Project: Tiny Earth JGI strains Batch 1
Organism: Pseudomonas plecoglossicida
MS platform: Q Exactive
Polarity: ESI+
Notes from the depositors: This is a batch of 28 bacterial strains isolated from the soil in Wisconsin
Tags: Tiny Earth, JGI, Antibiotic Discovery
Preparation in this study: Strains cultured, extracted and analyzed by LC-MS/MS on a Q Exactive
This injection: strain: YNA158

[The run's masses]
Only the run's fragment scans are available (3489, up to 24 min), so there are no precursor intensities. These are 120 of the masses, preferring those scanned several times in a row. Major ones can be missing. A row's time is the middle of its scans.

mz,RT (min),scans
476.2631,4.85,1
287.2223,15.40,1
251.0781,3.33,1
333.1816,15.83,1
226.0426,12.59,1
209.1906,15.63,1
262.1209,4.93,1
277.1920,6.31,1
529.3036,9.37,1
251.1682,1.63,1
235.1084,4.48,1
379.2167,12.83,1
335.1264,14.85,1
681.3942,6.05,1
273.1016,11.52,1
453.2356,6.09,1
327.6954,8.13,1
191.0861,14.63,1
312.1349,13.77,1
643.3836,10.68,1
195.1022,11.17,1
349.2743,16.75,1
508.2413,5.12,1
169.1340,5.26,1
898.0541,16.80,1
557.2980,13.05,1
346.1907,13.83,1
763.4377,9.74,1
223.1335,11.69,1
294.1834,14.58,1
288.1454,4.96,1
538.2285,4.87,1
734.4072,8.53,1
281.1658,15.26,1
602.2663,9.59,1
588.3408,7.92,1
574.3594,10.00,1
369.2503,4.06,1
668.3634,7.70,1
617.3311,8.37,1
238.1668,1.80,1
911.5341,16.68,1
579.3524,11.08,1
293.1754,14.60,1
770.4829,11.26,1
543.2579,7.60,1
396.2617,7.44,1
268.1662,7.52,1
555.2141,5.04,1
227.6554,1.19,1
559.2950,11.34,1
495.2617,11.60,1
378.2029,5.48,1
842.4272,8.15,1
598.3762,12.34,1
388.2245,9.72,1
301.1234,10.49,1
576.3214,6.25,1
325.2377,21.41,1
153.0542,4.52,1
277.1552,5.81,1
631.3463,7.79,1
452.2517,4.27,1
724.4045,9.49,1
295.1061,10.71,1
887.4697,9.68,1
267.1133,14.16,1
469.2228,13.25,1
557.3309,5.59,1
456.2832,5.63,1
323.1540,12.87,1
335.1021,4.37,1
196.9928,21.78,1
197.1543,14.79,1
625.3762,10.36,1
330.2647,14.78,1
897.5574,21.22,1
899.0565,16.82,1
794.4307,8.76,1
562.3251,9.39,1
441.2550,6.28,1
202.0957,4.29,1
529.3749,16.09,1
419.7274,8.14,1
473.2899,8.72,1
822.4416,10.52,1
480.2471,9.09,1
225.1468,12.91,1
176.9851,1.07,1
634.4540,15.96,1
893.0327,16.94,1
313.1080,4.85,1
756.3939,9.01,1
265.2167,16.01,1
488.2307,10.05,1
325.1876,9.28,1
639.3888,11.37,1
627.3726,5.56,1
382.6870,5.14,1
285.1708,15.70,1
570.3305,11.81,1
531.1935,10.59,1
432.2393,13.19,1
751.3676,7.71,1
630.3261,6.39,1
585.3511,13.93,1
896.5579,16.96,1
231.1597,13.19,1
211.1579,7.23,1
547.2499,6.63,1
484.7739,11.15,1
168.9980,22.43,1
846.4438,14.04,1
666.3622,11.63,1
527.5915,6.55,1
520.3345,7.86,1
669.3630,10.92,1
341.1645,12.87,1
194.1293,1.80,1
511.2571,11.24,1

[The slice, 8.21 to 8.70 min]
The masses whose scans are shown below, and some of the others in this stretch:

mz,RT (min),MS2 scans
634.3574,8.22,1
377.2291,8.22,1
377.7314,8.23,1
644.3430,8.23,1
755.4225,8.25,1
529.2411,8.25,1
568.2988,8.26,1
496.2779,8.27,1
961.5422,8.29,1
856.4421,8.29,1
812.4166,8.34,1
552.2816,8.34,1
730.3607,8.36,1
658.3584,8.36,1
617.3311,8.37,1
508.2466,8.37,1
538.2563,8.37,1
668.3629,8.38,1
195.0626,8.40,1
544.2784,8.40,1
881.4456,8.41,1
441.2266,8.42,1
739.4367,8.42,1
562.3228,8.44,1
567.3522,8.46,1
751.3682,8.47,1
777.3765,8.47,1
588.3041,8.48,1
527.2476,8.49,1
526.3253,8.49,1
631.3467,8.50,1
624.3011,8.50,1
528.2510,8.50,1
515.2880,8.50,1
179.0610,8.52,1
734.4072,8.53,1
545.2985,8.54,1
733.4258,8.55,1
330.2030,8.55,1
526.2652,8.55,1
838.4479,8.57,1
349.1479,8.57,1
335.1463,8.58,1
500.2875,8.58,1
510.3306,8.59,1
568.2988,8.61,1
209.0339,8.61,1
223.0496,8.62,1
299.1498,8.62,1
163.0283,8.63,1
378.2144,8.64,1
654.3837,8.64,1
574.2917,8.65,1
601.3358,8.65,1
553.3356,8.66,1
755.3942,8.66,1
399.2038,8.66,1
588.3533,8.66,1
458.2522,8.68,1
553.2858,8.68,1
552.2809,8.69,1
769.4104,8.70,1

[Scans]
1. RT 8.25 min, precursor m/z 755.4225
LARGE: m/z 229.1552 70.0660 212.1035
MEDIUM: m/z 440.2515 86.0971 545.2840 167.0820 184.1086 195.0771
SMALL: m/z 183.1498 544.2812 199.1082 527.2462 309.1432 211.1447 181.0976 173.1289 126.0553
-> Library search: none. No formula scored well. By mass alone: 167.0820 C8H11N2O2+, 86.0971 C5H12N+. Commonly read as 86.0971 (leucine or isoleucine immonium), though other structures fit.

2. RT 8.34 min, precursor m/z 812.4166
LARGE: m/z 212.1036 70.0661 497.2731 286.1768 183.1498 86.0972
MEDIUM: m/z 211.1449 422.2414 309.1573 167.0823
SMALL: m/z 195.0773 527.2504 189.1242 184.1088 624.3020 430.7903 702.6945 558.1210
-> The ion is C35H58N9O13+.
Fragment ions: m/z 70.0661 C4H8N+; m/z 86.0972 C5H12N+; m/z 167.0823 C8H11N2O2+; m/z 183.1498 C10H19N2O+; m/z 184.1088 C8H14N3O2+; m/z 189.1242 C8H17N2O3+; m/z 195.0773 C9H11N2O3+; m/z 211.1449 C11H19N2O2+; m/z 212.1036 C9H14N3O3+; m/z 286.1768 C13H24N3O4+; m/z 558.1210 C17H20N9O13+

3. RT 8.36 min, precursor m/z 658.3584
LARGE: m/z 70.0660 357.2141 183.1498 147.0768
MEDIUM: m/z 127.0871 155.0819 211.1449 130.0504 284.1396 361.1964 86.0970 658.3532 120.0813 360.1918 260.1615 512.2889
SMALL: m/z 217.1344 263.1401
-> C32H48N7O8+; most likely C32H47N7O8 as [M+H]+. No structure assigned. Likely class: Polypeptides.
Fragment ions: m/z 70.0660 C4H8N+; m/z 86.0970 C5H12N+; m/z 120.0813 C8H10N+; m/z 127.0871 C6H11N2O+; m/z 130.0504 C5H8NO3+; m/z 147.0768 C5H11N2O3+; m/z 155.0819 C7H11N2O2+; m/z 183.1498 C10H19N2O+; m/z 211.1449 C11H19N2O2+; m/z 217.1344 C13H17N2O+; m/z 260.1615 C11H22N3O4+; m/z 263.1401 C14H19N2O3+; m/z 284.1396 C16H18N3O2+; m/z 357.2141 C16H29N4O5+; m/z 360.1918 C17H24N6O3+•; m/z 512.2889 C27H38N5O5+; m/z 658.3532 C32H48N7O8+ (precursor)

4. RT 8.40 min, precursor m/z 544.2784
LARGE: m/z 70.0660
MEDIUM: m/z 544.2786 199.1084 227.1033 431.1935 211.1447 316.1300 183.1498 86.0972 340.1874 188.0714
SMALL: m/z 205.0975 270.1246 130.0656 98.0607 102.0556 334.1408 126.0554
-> C27H38N5O7+; most likely C27H37N5O7 as [M+H]+. No structure assigned.
Fragment ions: m/z 70.0660 C4H8N+; m/z 86.0972 C5H12N+; m/z 98.0607 C5H8NO+; m/z 102.0556 C4H8NO2+; m/z 130.0656 C9H8N+; m/z 183.1498 C10H19N2O+; m/z 188.0714 C11H10NO2+; m/z 199.1084 C9H15N2O3+; m/z 205.0975 C11H13N2O2+; m/z 211.1447 C11H19N2O2+; m/z 227.1033 C10H15N2O4+; m/z 270.1246 C15H16N3O2+; m/z 316.1300 C16H18N3O4+; m/z 340.1874 C16H26N3O5+; m/z 431.1935 C21H27N4O6+; m/z 544.2786 C27H38N5O7+ (precursor)
Candidates for C27H37N5O7 [M+H]+, with the chance of each: CC(C)CC(N)C(=O)N1CCCC1C(=O)NC(CCC(=O)O)C(=O)NC(Cc1c[nH]c2ccccc12)C(=O)O (in silico): 0.09; CCC(C)C(N)C(=O)N1CCCC1C(=O)NC(CCC(=O)O)C(=O)NC(Cc1c[nH]c2ccccc12)C(=O)O (in silico): 0.06; none of these: 0.85

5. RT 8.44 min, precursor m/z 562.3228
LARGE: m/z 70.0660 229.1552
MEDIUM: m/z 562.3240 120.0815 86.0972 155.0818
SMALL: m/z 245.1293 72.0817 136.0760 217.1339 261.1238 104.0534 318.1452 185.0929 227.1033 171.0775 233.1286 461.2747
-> C28H44N5O7+; most likely C28H43N5O7 as [M+H]+. No structure assigned.
Fragment ions: m/z 70.0660 C4H8N+; m/z 72.0817 C4H10N+; m/z 86.0972 C5H12N+; m/z 120.0815 C8H10N+; m/z 136.0760 C8H10NO+; m/z 155.0818 C7H11N2O2+; m/z 171.0775 C7H11N2O3+; m/z 185.0929 C8H13N2O3+; m/z 217.1339 C13H17N2O+; m/z 227.1033 C10H15N2O4+; m/z 229.1552 C11H21N2O3+; m/z 233.1286 C13H17N2O2+; m/z 245.1293 C14H17N2O2+; m/z 261.1238 C14H17N2O3+; m/z 318.1452 C16H20N3O4+; m/z 562.3240 C28H44N5O7+ (precursor)

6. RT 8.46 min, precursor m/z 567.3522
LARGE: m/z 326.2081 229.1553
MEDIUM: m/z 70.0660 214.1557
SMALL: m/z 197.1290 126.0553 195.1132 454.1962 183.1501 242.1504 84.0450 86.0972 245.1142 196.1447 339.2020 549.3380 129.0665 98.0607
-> C27H47N6O7+; most likely C27H46N6O7 as [M+H]+. No structure assigned.
Fragment ions: m/z 70.0660 C4H8N+; m/z 126.0553 C6H8NO2+; m/z 195.1132 C10H15N2O2+; m/z 197.1290 C10H17N2O2+; m/z 214.1557 C10H20N3O2+; m/z 229.1553 C11H21N2O3+; m/z 326.2081 C16H28N3O4+
Candidates for C27H46N6O7 [M+H]+, with the chance of each: CCC(C)C(N)C(=O)N1CCCC1C(=O)NC(CCC(N)=O)C(=O)N1CCCC1C(=O)NC(C(=O)O)C(C)CC (in silico): 0.09; CC(C)CC(NC(=O)C1CCCN1C(=O)C(CC(C)C)NC(=O)C(N)CCC(N)=O)C(=O)N1CCCC1C(=O)O (in silico): 0.06; none of these: 0.85

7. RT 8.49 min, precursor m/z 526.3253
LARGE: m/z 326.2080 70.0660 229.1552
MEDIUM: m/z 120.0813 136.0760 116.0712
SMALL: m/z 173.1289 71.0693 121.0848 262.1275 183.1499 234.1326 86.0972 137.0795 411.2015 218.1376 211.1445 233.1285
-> C25H44N5O7+; most likely C25H43N5O7 as [M+H]+. No structure assigned.
Fragment ions: m/z 70.0660 C4H8N+; m/z 86.0972 C5H12N+; m/z 116.0712 C5H10NO2+; m/z 120.0813 C8H10N+; m/z 136.0760 C8H10NO+; m/z 173.1289 C8H17N2O2+; m/z 183.1499 C10H19N2O+; m/z 211.1445 C11H19N2O2+; m/z 229.1552 C11H21N2O3+; m/z 233.1285 C13H17N2O2+; m/z 326.2080 C16H28N3O4+
Candidates for C25H43N5O7 [M+H]+, with the chance of each: CC(C)CC(NC(=O)C1CCCN1C(=O)C(NC(=O)C(N)C(C)O)C(C)C)C(=O)N1CCCC1C(=O)O (in silico): 0.08; CCC(C)C(NC(=O)C1CCCN1)C(=O)NC(CO)C(=O)NC(C(=O)N1CCCC1C(=O)O)C(C)CC (in silico): 0.03; none of these: 0.89

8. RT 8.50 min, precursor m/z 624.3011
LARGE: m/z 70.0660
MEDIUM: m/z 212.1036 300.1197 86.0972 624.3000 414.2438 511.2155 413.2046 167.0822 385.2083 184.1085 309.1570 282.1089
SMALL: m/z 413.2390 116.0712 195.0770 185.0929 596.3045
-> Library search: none. No formula scored well. By mass alone: 167.0822 C8H11N2O2+, 116.0712 C5H10NO2+, 86.0972 C5H12N+. Commonly read as 86.0972 (leucine or isoleucine immonium), though other structures fit.

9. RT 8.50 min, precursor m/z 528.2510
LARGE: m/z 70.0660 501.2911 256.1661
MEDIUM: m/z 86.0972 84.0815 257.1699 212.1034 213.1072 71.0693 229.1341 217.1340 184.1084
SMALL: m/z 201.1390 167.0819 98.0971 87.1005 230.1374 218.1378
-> Ion formula probably C22H35N6O9+. What was isolated is the M+1 isotope of that ion.

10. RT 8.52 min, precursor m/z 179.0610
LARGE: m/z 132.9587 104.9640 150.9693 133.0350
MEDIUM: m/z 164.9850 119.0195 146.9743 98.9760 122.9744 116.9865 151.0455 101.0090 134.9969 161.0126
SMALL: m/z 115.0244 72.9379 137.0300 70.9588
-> The ion is C12H7N2+. May be an in-source fragment. Some main peaks are unassigned, so the spectrum may be mixed.

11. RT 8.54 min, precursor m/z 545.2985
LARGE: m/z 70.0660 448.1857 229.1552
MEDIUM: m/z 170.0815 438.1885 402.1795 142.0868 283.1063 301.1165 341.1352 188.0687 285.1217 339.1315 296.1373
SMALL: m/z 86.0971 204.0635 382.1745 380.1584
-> Ion formula probably C28H41N4O7+.
Fragment ions: m/z 70.0660 C4H8N+; m/z 86.0971 C5H12N+; m/z 142.0868 C7H12NO2+; m/z 170.0815 C8H12NO3+; m/z 229.1552 C11H21N2O3+; m/z 283.1063 C13H17NO6+•; m/z 285.1217 C13H19NO6+•; m/z 296.1373 C14H20N2O5+•; m/z 301.1165 C13H19NO7+•; m/z 339.1315 C14H19N4O6+; m/z 341.1352 C15H21N2O7+; m/z 402.1795 C21H26N2O6+•

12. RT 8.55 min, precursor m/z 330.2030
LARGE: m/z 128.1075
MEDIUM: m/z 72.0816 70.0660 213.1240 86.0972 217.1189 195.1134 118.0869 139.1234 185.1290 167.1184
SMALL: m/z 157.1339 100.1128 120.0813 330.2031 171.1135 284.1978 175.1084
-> The ion is C15H28N3O5+. Likely class: Carboxylic acids and derivatives.
Fragment ions: m/z 70.0660 C4H8N+; m/z 72.0816 C4H10N+; m/z 86.0972 C5H12N+; m/z 100.1128 C6H14N+; m/z 118.0869 C5H12NO2+; m/z 120.0813 C8H10N+; m/z 128.1075 C7H14NO+; m/z 139.1234 C8H15N2+; m/z 157.1339 C8H17N2O+; m/z 167.1184 C9H15N2O+; m/z 171.1135 C8H15N2O2+; m/z 175.1084 C7H15N2O3+; m/z 185.1290 C9H17N2O2+; m/z 195.1134 C10H15N2O2+; m/z 213.1240 C10H17N2O3+; m/z 217.1189 C9H17N2O4+; m/z 284.1978 C14H26N3O3+; m/z 330.2031 C15H28N3O5+ (precursor)

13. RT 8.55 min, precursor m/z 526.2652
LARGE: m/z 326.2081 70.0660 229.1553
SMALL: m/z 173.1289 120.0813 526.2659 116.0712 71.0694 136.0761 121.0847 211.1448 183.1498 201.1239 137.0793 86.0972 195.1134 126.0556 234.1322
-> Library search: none. No formula scored well. By mass alone: 173.1289 C8H17N2O2+, 136.0761 C8H10NO+, 120.0813 C8H10N+, 116.0712 C5H10NO2+.

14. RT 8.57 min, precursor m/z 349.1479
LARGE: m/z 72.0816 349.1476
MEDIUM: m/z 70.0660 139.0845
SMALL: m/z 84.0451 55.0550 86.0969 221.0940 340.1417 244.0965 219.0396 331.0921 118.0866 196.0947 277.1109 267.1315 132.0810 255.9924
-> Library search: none. No formula scored well. By mass alone: 86.0969 C5H12N+, 84.0451 C4H6NO+.

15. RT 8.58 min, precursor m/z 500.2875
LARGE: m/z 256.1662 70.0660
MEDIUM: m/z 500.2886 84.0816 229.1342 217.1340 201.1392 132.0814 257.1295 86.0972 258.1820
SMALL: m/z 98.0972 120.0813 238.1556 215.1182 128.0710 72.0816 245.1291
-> Ion formula probably C26H38N5O5+.
Fragment ions: m/z 70.0660 C4H8N+; m/z 84.0816 C5H10N+; m/z 86.0972 C5H12N+; m/z 98.0972 C6H12N+; m/z 120.0813 C8H10N+; m/z 128.0710 C6H10NO2+; m/z 132.0814 C9H10N+; m/z 201.1392 C13H17N2+; m/z 215.1182 C13H15N2O+; m/z 217.1340 C13H17N2O+; m/z 229.1342 C14H17N2O+; m/z 238.1556 C12H20N3O2+; m/z 256.1662 C12H22N3O3+; m/z 257.1295 C15H17N2O2+; m/z 258.1820 C12H24N3O3+; m/z 500.2886 C26H38N5O5+ (precursor)

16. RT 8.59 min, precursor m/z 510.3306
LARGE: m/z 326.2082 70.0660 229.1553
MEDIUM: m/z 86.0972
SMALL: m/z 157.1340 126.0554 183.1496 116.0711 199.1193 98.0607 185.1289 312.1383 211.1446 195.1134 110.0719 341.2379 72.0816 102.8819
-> C25H44N5O6+; most likely C25H43N5O6 as [M+H]+. No structure assigned.
Fragment ions: m/z 70.0660 C4H8N+; m/z 86.0972 C5H12N+; m/z 126.0554 C6H8NO2+; m/z 157.1340 C8H17N2O+; m/z 229.1553 C11H21N2O3+; m/z 326.2082 C16H28N3O4+

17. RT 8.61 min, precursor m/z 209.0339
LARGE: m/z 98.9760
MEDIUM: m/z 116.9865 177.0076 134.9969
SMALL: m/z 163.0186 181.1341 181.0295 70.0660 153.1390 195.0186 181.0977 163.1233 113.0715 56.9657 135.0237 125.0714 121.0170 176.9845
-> Likely calcium adduct ion: CaC5H13O6+.

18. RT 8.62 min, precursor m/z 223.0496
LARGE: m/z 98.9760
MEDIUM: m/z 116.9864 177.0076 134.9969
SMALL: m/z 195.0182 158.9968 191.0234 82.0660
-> Likely calcium adduct ion: CaC6H15O6+.

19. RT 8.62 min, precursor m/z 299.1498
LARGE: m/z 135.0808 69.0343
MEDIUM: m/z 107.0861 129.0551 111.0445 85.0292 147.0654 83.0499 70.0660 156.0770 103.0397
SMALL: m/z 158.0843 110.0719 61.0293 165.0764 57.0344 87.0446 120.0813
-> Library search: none. No formula scored well. By mass alone: 165.0764 C6H13O5+, 156.0770 C6H10N3O2+, 147.0654 C6H11O4+, 135.0808 C9H11O+, 129.0551 C6H9O3+, 111.0445 C6H7O2+, 110.0719 C5H8N3+, 107.0861 C8H11+, 103.0397 C4H7O3+, 85.0292 C4H5O2+.

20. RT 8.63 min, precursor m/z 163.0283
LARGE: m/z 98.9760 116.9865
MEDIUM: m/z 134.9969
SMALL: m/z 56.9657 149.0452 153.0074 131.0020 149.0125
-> Reads as inorganic or metal-containing ion.

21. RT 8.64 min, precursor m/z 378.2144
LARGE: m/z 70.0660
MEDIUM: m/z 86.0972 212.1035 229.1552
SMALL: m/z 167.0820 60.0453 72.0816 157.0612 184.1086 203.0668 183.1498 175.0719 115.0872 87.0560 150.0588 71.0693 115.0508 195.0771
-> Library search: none. No formula scored well. By mass alone: 167.0820 C8H11N2O2+, 157.0612 C6H9N2O3+, 86.0972 C5H12N+. Commonly read as 86.0972 (leucine or isoleucine immonium), though other structures fit.

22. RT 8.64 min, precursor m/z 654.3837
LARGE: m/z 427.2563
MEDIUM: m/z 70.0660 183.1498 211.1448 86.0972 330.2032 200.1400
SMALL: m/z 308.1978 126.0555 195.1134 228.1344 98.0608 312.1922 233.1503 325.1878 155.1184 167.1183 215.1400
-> Tentatively CCC(C)C(NC(=O)C(N)CC(N)=O)C(=O)N1CCCC1C(=O)N1CCCC1C(=O)NC(CC(C)C)C(=O)NC(C(=O)O)C(C)O or a related isomer (C30H51N7O9, [M+H]+).
Fragment ions: m/z 70.0660 C4H8N+; m/z 86.0972 C5H12N+; m/z 98.0608 C5H8NO+; m/z 126.0555 C6H8NO2+; m/z 183.1498 C10H19N2O+; m/z 195.1134 C10H15N2O2+; m/z 200.1400 C9H18N3O2+; m/z 211.1448 C11H19N2O2+; m/z 228.1344 C10H18N3O3+; m/z 308.1978 C16H26N3O3+; m/z 312.1922 C15H26N3O4+; m/z 330.2032 C15H28N3O5+; m/z 427.2563 C20H35N4O6+

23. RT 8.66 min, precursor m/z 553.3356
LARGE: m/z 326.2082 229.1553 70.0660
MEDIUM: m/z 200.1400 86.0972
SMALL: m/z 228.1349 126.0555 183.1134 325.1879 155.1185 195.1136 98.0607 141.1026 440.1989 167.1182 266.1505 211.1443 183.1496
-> Tentatively CCC(C)C(NC(=O)C(N)CC(N)=O)C(=O)N1CCCC1C(=O)N1CCCC1C(=O)NC(CC(C)C)C(=O)O or a related isomer (C26H44N6O7, [M+H]+).
Fragment ions: m/z 70.0660 C4H8N+; m/z 86.0972 C5H12N+; m/z 126.0555 C6H8NO2+; m/z 155.1185 C8H15N2O+; m/z 183.1134 C9H15N2O2+; m/z 200.1400 C9H18N3O2+; m/z 228.1349 C10H18N3O3+; m/z 229.1553 C11H21N2O3+; m/z 325.1879 C15H25N4O4+; m/z 326.2082 C16H28N3O4+

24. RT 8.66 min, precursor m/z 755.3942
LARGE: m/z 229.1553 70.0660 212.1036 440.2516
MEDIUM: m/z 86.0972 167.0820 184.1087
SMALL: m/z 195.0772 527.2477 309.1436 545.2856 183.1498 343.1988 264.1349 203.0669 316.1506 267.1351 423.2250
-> C33H55N8O12+; most likely C33H54N8O12 as [M+H]+. No structure assigned.
Fragment ions: m/z 70.0660 C4H8N+; m/z 86.0972 C5H12N+; m/z 167.0820 C8H11N2O2+; m/z 183.1498 C10H19N2O+; m/z 184.1087 C8H14N3O2+; m/z 195.0772 C9H11N2O3+; m/z 212.1036 C9H14N3O3+; m/z 229.1553 C11H21N2O3+; m/z 309.1436 C11H17N8O3+; m/z 343.1988 C15H27N4O5+; m/z 527.2477 C22H35N6O9+; m/z 545.2856 C25H37N8O6+

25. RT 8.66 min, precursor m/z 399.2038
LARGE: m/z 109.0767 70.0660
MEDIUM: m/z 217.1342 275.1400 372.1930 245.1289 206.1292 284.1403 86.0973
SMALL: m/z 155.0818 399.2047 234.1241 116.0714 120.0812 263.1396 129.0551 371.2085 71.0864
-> Ion formula probably C21H27N4O4+. This ion alone may not settle the call.
Fragment ions: m/z 70.0660 C4H8N+; m/z 86.0973 C5H12N+; m/z 109.0767 C6H9N2+; m/z 116.0714 C5H10NO2+; m/z 120.0812 C8H10N+; m/z 155.0818 C7H11N2O2+; m/z 206.1292 C11H16N3O+; m/z 217.1342 C13H17N2O+; m/z 234.1241 C12H16N3O2+; m/z 245.1289 C14H17N2O2+; m/z 263.1396 C14H19N2O3+; m/z 275.1400 C15H19N2O3+; m/z 284.1403 C16H18N3O2+; m/z 372.1930 C20H26N3O4+; m/z 399.2047 C21H27N4O4+ (precursor)

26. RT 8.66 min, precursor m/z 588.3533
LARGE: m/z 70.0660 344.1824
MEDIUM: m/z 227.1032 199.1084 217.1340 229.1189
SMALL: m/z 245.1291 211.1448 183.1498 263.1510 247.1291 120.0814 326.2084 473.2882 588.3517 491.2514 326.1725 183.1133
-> C29H46N7O6+; most likely C29H45N7O6 as [M+H]+. No structure assigned.
Fragment ions: m/z 70.0660 C4H8N+; m/z 120.0814 C8H10N+; m/z 183.1498 C10H19N2O+; m/z 199.1084 C9H15N2O3+; m/z 211.1448 C11H19N2O2+; m/z 217.1340 C13H17N2O+; m/z 227.1032 C10H15N2O4+; m/z 229.1189 C10H17N2O4+; m/z 245.1291 C14H17N2O2+; m/z 247.1291 C10H19N2O5+; m/z 263.1510 C13H19N4O2+; m/z 326.1725 C15H24N3O5+; m/z 326.2084 C16H28N3O4+; m/z 344.1824 C15H26N3O6+; m/z 473.2882 C24H37N6O4+; m/z 588.3517 C29H46N7O6+ (precursor)

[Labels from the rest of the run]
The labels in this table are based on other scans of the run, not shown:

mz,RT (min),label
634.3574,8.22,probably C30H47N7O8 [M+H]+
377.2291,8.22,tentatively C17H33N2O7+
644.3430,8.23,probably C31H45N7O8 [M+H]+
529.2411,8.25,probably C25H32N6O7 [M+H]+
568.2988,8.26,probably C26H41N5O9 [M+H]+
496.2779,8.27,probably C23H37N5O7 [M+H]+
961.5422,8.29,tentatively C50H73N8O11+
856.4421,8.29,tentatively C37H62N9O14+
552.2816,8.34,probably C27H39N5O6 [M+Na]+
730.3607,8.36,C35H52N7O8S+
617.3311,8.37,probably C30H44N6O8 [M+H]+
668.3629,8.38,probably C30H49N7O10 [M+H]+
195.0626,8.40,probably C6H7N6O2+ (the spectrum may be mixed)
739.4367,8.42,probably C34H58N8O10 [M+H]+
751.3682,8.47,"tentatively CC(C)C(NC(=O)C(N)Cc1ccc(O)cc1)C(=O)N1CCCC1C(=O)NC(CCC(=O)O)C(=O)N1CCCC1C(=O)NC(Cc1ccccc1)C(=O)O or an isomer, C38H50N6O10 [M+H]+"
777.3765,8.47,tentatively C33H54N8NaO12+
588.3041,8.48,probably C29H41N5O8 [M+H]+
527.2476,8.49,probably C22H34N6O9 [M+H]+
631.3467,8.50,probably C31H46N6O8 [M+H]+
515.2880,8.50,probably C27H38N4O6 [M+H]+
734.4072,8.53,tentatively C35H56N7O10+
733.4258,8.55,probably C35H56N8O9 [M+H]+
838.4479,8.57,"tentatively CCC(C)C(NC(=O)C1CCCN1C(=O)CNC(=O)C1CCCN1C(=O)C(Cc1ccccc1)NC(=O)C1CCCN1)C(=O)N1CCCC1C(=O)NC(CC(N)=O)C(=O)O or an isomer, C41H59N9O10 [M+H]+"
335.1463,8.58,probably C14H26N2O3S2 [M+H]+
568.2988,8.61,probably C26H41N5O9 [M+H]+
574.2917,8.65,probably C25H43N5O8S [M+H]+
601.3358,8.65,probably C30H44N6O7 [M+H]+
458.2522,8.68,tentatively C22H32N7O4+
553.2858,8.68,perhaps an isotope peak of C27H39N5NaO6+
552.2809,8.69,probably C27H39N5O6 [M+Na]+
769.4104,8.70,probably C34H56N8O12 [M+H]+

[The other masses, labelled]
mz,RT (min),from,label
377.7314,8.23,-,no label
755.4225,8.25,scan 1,no label
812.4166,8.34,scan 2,C35H58N9O13+
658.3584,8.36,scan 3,probably C32H47N7O8 [M+H]+
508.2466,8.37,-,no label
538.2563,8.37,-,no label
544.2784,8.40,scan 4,probably C27H37N5O7 [M+H]+
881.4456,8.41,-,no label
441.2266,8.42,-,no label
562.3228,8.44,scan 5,probably C28H43N5O7 [M+H]+
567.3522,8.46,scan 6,probably C27H46N6O7 [M+H]+
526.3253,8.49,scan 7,probably C25H43N5O7 [M+H]+
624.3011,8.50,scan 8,no label
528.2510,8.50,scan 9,perhaps an isotope peak of C22H35N6O9+
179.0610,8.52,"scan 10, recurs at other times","probably C12H7N2+ (the spectrum may be mixed) (perhaps background, or a peak's tail)"
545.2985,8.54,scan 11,tentatively C28H41N4O7+
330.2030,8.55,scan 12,C15H28N3O5+
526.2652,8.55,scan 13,no label
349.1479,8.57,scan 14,no label
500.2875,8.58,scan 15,tentatively C26H38N5O5+
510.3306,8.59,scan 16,probably C25H43N5O6 [M+H]+
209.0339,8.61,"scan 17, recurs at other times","probably a calcium adduct ion (perhaps background, or a peak's tail)"
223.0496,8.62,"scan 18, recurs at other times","probably a calcium adduct ion (perhaps background, or a peak's tail)"
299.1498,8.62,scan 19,no label
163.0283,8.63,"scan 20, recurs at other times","probably an inorganic or metal-containing ion (perhaps background, or a peak's tail)"
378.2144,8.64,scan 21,no label
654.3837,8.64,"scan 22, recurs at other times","tentatively CCC(C)C(NC(=O)C(N)CC(N)=O)C(=O)N1CCCC1C(=O)N1CCCC1C(=O)NC(CC(C)C)C(=O)NC(C(=O)O)C(C)O or an isomer, C30H51N7O9 [M+H]+ (perhaps background, or a peak's tail)"
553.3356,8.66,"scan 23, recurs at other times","tentatively CCC(C)C(NC(=O)C(N)CC(N)=O)C(=O)N1CCCC1C(=O)N1CCCC1C(=O)NC(CC(C)C)C(=O)O or an isomer, C26H44N6O7 [M+H]+ (perhaps background, or a peak's tail)"
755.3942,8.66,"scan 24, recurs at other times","probably C33H54N8O12 [M+H]+ (perhaps background, or a peak's tail)"
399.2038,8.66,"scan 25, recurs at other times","tentatively C21H27N4O4+ (perhaps background, or a peak's tail)"
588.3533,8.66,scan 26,probably C29H45N7O6 [M+H]+